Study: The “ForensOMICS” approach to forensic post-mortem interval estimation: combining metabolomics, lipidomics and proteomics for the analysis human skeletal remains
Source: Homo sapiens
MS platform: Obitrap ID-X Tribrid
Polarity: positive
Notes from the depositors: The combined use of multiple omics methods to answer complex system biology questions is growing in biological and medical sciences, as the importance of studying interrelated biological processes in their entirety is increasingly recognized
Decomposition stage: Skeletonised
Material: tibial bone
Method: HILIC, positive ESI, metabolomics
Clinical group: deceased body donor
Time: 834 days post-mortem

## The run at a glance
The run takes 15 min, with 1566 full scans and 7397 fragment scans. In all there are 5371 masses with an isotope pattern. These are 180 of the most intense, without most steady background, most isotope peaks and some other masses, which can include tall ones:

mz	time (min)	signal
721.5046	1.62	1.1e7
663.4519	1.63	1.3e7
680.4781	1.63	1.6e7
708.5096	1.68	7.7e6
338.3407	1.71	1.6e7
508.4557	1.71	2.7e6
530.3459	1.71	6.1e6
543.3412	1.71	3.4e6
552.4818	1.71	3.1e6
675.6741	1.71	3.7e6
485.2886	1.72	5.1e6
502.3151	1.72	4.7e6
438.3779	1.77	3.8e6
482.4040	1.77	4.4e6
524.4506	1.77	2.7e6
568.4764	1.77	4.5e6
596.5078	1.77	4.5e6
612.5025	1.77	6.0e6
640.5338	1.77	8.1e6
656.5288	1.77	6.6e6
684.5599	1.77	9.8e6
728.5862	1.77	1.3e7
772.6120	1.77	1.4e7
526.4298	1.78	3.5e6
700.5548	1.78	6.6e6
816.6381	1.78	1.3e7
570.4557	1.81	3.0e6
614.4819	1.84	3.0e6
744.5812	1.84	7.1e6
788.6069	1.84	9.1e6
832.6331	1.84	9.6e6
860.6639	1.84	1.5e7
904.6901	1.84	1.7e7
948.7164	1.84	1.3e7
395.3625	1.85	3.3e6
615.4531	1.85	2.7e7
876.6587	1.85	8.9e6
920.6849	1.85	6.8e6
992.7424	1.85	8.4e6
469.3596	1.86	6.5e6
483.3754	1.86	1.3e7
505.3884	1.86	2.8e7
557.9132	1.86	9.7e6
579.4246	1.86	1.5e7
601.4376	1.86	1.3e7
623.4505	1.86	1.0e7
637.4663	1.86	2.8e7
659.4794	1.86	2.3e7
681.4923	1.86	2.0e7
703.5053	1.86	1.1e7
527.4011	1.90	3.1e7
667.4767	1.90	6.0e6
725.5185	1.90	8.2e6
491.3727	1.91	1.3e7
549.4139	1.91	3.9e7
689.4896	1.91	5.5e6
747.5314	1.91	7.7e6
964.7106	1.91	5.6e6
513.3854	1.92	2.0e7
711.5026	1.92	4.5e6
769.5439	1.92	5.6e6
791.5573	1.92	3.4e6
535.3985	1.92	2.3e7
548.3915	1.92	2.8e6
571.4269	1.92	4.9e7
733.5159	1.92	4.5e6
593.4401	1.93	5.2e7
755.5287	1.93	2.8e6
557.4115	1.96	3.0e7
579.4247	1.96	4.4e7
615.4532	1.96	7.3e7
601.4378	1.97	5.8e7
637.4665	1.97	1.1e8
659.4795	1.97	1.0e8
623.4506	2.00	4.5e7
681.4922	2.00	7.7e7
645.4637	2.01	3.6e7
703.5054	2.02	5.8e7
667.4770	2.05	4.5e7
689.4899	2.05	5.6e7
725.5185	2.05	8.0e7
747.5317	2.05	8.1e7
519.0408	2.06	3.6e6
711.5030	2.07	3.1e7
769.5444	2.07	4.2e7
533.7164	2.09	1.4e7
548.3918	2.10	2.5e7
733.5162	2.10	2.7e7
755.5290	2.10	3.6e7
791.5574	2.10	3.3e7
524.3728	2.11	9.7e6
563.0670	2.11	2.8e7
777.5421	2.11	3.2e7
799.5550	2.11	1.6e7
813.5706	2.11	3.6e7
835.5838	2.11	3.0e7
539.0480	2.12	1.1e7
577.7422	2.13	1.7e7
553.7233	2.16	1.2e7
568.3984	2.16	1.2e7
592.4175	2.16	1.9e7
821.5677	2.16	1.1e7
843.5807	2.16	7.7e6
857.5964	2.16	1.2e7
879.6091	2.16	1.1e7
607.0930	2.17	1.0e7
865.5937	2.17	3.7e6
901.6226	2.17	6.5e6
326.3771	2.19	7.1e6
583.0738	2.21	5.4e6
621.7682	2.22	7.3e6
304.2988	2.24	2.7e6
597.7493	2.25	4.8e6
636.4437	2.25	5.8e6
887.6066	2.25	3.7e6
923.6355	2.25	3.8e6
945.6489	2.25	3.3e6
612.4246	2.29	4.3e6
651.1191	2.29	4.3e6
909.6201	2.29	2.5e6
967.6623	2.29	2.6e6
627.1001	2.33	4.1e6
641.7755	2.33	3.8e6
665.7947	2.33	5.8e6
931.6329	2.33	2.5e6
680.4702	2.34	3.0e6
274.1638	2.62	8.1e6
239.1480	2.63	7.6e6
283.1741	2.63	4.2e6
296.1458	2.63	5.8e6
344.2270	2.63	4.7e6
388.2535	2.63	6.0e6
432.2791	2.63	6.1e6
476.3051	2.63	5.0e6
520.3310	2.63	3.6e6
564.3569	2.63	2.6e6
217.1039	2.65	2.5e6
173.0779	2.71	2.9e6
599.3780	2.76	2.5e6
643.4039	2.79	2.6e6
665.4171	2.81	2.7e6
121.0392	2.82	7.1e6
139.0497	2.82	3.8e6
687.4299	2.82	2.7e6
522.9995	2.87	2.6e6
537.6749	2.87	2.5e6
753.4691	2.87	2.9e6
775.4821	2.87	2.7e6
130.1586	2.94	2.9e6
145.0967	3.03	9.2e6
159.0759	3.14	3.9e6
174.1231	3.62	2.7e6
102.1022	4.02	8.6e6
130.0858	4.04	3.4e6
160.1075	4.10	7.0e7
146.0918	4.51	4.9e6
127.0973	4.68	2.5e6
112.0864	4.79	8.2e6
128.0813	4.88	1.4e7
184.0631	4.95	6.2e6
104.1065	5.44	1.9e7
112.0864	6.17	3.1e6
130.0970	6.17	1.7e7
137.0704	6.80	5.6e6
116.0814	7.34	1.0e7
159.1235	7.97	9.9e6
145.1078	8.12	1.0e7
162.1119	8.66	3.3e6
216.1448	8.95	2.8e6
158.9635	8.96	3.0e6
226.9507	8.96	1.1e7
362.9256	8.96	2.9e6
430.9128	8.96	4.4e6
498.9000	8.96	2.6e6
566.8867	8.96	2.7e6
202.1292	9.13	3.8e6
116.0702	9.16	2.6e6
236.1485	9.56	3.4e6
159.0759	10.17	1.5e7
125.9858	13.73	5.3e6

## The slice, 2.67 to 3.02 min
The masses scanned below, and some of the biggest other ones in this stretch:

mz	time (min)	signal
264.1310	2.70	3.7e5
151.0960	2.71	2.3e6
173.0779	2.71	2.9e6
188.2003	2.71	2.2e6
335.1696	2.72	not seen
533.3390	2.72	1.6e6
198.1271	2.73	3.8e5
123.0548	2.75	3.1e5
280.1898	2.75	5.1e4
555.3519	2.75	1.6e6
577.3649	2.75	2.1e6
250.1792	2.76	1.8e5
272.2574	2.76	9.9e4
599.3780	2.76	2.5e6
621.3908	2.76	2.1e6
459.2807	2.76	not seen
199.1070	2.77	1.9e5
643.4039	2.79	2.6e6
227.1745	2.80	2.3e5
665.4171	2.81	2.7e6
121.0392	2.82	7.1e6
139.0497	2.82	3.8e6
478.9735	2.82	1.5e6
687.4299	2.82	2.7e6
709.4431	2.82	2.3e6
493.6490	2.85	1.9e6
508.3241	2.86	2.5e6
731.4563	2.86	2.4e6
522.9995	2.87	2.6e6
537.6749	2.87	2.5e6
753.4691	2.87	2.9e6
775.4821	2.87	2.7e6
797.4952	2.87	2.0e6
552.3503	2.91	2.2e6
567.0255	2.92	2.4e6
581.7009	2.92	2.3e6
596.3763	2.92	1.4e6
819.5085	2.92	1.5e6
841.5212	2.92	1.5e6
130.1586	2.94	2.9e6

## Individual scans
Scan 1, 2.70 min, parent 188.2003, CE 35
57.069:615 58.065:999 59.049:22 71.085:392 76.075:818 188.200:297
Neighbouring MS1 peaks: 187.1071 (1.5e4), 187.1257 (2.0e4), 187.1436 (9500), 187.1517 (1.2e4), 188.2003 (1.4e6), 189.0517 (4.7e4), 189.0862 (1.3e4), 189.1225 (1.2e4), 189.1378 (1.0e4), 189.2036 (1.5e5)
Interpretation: Likely formula C11H25NO ([M+H]+, ion C11H26NO+). (p = 1.00). Likely class: Organonitrogen compounds.
Fragment ions: m/z 57.069 C4H9+; m/z 58.065 C3H8N+; m/z 71.085 C5H11+; m/z 76.075 C3H10NO+; m/z 188.200 precursor

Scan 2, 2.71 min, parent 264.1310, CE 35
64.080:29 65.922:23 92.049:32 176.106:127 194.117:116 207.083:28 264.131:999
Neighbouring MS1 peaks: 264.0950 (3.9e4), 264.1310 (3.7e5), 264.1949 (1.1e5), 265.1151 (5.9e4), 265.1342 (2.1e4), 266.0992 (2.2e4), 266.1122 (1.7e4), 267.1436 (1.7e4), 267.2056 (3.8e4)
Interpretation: Likely formula C11H19N3O3 ([M+Na]+, ion C11H19N3NaO3+). (p = 0.79). Likely class: Carboxylic acids and derivatives. Another ion of the same compound would help confirm this.
Fragment ions: m/z 92.049 C6H6N+; m/z 176.106 C11H14NO+; m/z 194.117 C11H16NO2+ loss of H3N2NaO; m/z 264.131 precursor

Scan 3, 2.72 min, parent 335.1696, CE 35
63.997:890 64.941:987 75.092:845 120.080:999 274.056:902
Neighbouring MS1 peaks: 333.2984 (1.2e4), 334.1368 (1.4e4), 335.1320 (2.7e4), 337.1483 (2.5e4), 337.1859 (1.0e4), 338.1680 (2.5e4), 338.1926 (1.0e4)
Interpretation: Best ion formula, uncertain: C16H23N4O4+. This scan alone may not settle the call.

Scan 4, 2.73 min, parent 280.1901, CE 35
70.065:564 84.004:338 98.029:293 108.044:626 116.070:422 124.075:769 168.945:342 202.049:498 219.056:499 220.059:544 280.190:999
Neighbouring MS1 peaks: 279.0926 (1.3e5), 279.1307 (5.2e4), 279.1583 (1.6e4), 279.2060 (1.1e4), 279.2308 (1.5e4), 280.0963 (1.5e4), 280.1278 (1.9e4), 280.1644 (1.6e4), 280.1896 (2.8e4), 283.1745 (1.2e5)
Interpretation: Composition C16H26NO3+; not identified further. This scan alone may not settle the call. The spectrum may be mixed.

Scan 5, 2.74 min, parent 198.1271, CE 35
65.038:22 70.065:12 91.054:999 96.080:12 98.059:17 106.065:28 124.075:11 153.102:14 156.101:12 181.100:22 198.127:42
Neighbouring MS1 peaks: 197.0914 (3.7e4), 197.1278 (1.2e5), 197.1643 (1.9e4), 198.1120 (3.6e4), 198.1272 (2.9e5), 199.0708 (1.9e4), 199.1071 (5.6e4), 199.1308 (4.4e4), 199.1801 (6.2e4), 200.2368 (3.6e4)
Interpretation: Composition C14H16N+; not identified further. (p = 1.00). Likely class: Benzene and substituted derivatives.
Fragment ions: m/z 91.054 C7H7+; m/z 198.127 precursor

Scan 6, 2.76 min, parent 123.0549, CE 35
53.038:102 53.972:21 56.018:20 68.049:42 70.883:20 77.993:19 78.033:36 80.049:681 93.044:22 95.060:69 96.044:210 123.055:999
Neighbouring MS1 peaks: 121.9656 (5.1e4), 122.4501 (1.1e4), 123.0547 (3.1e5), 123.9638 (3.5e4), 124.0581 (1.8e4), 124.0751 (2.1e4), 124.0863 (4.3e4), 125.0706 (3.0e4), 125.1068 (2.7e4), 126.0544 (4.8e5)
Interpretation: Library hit: Nicotinamide; C6H6N2O; [M+H]+; NC(=O)c1cccnc1. Class: Organoheterocyclic compounds > Pyridines and derivatives.
Fragment ions: m/z 53.038 C4H5+ loss of C2H2N2O; m/z 68.049 C4H6N+ loss of C2HNO; m/z 78.033 C5H4N+ loss of CH3NO; m/z 80.049 C5H6N+ loss of HNCO; m/z 96.044 C5H6NO+ loss of HCN; m/z 123.055 precursor

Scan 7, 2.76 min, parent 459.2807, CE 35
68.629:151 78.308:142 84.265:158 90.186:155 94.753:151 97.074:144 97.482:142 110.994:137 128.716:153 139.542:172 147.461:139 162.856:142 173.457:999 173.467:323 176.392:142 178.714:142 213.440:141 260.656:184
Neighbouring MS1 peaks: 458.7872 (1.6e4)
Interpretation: Best ion formula, uncertain: C24H40N2NaO5+. Another ion of the same compound would help confirm this. Much of the strong signal is not assigned to this ion.

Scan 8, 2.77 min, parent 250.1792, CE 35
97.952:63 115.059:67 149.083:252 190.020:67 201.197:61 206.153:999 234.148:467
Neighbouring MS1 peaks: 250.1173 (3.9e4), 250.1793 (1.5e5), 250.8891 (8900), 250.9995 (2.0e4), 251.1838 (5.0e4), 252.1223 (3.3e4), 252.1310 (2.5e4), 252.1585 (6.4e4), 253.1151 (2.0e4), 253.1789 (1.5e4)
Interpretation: Composition C15H24NO2+; not identified further. (p = 0.96).
Fragment ions: m/z 149.083 C9H11NO+•; m/z 206.153 C13H20NO+ loss of C2H4O; m/z 234.148 C14H20NO2+ loss of CH4

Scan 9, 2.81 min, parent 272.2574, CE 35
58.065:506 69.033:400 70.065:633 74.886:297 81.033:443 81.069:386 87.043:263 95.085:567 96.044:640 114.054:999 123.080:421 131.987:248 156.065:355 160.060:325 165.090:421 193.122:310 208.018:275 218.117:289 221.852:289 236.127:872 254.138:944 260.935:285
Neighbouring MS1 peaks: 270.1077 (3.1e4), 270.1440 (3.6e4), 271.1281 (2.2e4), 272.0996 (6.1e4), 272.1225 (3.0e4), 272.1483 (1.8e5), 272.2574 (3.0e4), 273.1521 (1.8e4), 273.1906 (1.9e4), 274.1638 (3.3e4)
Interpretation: Composition C16H34NO2+; not identified further. This scan alone may not settle the call. The spectrum may be mixed.

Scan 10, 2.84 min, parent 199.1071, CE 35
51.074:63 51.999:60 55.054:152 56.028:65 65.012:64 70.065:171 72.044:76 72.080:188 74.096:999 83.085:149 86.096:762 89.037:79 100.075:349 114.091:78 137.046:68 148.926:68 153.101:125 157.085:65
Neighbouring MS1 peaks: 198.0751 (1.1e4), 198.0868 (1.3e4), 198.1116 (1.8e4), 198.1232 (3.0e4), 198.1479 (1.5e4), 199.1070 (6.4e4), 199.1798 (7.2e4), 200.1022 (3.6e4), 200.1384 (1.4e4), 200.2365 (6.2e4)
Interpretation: Likely formula C9H14N2O3 ([M+H]+, ion C9H15N2O3+). (p = 0.74) The spectrum may be mixed.
Fragment ions: m/z 55.054 C4H7+; m/z 70.065 C4H8N+; m/z 72.044 C3H6NO+; m/z 72.080 C4H10N+; m/z 74.096 C4H12N+; m/z 83.085 C6H11+; m/z 86.096 C5H12N+; m/z 89.037 C7H5+; m/z 100.075 C5H10NO+ loss of C4H5NO2; m/z 114.091 C6H12NO+ loss of C3H3NO2; m/z 153.101 C8H13N2O+ loss of CH2O2; m/z 157.085 C8H13O3+ loss of CH2N2

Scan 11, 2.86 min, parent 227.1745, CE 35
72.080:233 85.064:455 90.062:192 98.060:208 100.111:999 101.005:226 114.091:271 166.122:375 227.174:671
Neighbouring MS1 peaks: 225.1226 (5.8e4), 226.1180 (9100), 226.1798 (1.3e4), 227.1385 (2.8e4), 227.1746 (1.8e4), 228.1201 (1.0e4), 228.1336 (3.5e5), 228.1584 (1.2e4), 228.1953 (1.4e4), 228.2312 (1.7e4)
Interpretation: Best ion formula, uncertain: C12H23N2O2+. (p = 0.87) The spectrum may be mixed.
Fragment ions: m/z 72.080 C4H10N+; m/z 85.064 C5H9O+; m/z 98.060 C5H8NO+; m/z 100.111 C6H14N+; m/z 114.091 C6H12NO+; m/z 166.122 C10H16NO+ loss of C2H7NO; m/z 227.174 precursor
Possible structures for C12H22N2O2 [M+H]+ (probability): 1,8-diazacyclotetradecane-2,7-dione, O=C1CCCCC(=O)NCCCCCCN1 (0.15); none of these (0.85)

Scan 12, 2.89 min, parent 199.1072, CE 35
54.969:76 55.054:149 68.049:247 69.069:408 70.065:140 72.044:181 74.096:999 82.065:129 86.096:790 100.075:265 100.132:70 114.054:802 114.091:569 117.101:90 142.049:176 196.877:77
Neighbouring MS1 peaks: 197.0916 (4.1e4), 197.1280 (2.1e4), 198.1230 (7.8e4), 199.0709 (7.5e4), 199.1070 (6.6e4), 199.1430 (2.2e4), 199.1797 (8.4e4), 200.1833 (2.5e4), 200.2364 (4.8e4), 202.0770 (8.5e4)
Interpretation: Likely formula C9H14N2O3 ([M+H]+, ion C9H15N2O3+). (p = 0.84) Likely class: Carboxylic acids and derivatives. The spectrum may be mixed.
Fragment ions: m/z 55.054 C4H7+; m/z 68.049 C4H6N+; m/z 69.069 C5H9+; m/z 70.065 C4H8N+; m/z 72.044 C3H6NO+; m/z 74.096 C4H12N+; m/z 82.065 C5H8N+; m/z 86.096 C5H12N+; m/z 100.075 C5H10NO+ loss of C4H5NO2; m/z 114.054 C5H8NO2+ loss of C4H7NO; m/z 114.091 C6H12NO+ loss of C3H3NO2; m/z 117.101 C5H13N2O+ loss of C4H2O2; m/z 142.049 C6H8NO3+ loss of C3H7N

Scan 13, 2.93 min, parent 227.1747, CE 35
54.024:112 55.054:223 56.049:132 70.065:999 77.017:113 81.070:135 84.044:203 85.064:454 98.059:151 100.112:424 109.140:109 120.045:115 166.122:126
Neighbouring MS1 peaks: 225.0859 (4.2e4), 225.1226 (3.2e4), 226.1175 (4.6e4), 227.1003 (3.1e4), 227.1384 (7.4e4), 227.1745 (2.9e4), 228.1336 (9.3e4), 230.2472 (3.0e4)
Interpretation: Likely formula C12H22N2O2 ([M+H]+, ion C12H23N2O2+). (p = 0.81) The spectrum may be mixed.
Fragment ions: m/z 55.054 C4H7+; m/z 56.049 C3H6N+; m/z 70.065 C4H8N+; m/z 81.070 C6H9+; m/z 84.044 C4H6NO+; m/z 85.064 C5H9O+; m/z 98.059 C5H8NO+; m/z 100.112 C6H14N+; m/z 166.122 C10H16NO+ loss of C2H7NO

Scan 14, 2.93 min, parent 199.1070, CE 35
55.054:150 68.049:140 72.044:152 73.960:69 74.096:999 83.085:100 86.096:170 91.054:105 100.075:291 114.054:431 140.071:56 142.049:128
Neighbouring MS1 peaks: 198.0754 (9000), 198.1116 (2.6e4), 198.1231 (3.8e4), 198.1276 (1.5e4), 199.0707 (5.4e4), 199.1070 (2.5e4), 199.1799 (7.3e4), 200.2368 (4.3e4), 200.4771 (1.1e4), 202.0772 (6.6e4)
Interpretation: Likely formula C9H14N2O3 ([M+H]+, ion C9H15N2O3+). (p = 0.84) Likely class: Carboxylic acids and derivatives. The spectrum may be mixed.
Fragment ions: m/z 55.054 C4H7+; m/z 68.049 C4H6N+; m/z 72.044 C3H6NO+; m/z 74.096 C4H12N+; m/z 83.085 C6H11+; m/z 86.096 C5H12N+; m/z 91.054 C7H7+; m/z 100.075 C5H10NO+ loss of C4H5NO2; m/z 114.054 C5H8NO2+ loss of C4H7NO; m/z 140.071 C7H10NO2+ loss of C2H5NO; m/z 142.049 C6H8NO3+ loss of C3H7N

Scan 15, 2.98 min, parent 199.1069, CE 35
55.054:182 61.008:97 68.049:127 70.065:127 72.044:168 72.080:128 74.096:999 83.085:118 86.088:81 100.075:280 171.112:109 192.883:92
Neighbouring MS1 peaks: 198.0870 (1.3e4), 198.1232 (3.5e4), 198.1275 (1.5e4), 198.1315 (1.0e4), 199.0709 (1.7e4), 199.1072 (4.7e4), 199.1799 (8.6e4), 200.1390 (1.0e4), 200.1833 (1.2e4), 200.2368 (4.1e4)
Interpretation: Likely formula C9H14N2O3 ([M+H]+, ion C9H15N2O3+). (p = 0.73) The spectrum may be mixed.
Fragment ions: m/z 55.054 C4H7+; m/z 68.049 C4H6N+; m/z 70.065 C4H8N+; m/z 72.044 C3H6NO+; m/z 72.080 C4H10N+; m/z 74.096 C4H12N+; m/z 83.085 C6H11+; m/z 100.075 C5H10NO+ loss of C4H5NO2; m/z 171.112 C8H15N2O2+ loss of CO

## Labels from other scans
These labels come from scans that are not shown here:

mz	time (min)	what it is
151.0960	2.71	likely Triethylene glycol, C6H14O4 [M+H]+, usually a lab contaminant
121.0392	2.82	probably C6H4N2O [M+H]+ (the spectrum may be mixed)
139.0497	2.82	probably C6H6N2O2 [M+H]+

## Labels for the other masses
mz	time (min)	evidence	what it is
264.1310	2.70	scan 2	probably C11H19N3O3 [M+Na]+
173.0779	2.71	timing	probably [M+Na]+ of the molecule that gives 151.0960 (likely Triethylene glycol), usually a lab contaminant
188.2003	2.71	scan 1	probably C11H25NO [M+H]+
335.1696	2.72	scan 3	tentatively C16H23N4O4+ (not in the survey scan, so doubtful)
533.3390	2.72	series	likely a PEG-type polymer or detergent, one of a series with steps of C2H4O
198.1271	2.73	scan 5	C14H16N+
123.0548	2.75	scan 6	putatively Nicotinamide, C6H6N2O [M+H]+
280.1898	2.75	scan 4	probably C16H26NO3+ (the spectrum may be mixed)
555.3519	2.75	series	likely a PEG-type polymer or detergent, one of a series with steps of C2H4O
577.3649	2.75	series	likely a PEG-type polymer or detergent, one of a series with steps of C2H4O
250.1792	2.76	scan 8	C15H24NO2+
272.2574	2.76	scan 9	probably C16H34NO2+ (the spectrum may be mixed)
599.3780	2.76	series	likely a PEG-type polymer or detergent, one of a series with steps of C2H4O
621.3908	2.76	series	likely a PEG-type polymer or detergent, one of a series with steps of C2H4O
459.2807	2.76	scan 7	tentatively C24H40N2NaO5+ (the spectrum may be mixed) (not in the survey scan, so doubtful)
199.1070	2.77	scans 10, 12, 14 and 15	probably C9H14N2O3 [M+H]+ (the spectrum may be mixed)
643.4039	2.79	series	likely a PEG-type polymer or detergent, one of a series with steps of C2H4O
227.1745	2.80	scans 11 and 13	probably C12H22N2O2 [M+H]+ (the spectrum may be mixed)
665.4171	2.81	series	likely a PEG-type polymer or detergent, one of a series with steps of C2H4O
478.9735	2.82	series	likely a PEG-type polymer or detergent, one of a series with steps of C2H4O
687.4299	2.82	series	likely a PEG-type polymer or detergent, one of a series with steps of C2H4O
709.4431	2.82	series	likely a PEG-type polymer or detergent, one of a series with steps of C2H4O
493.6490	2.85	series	likely a PEG-type polymer or detergent, one of a series with steps of C2H4O
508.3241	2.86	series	likely a PEG-type polymer or detergent, one of a series with steps of C2H4O
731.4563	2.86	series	likely a PEG-type polymer or detergent, one of a series with steps of C2H4O
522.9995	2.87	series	likely a PEG-type polymer or detergent, one of a series with steps of C2H4O
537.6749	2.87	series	likely a PEG-type polymer or detergent, one of a series with steps of C2H4O
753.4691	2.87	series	likely a PEG-type polymer or detergent, one of a series with steps of C2H4O
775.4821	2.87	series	likely a PEG-type polymer or detergent, one of a series with steps of C2H4O
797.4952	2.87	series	likely a PEG-type polymer or detergent, one of a series with steps of C2H4O
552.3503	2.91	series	likely a PEG-type polymer or detergent, one of a series with steps of C2H4O
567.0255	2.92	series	likely a PEG-type polymer or detergent, one of a series with steps of C2H4O
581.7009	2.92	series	likely a PEG-type polymer or detergent, one of a series with steps of C2H4O
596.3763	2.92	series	likely a PEG-type polymer or detergent, one of a series with steps of C2H4O
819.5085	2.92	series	likely a PEG-type polymer or detergent, one of a series with steps of C2H4O
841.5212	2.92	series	likely a PEG-type polymer or detergent, one of a series with steps of C2H4O
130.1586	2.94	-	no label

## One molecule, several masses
- At 2.71 min, 2 masses probably come from one molecule, likely Triethylene glycol (C6H14O4), usually a lab contaminant: 151.0960 [M+H]+ and 173.0779 [M+Na]+.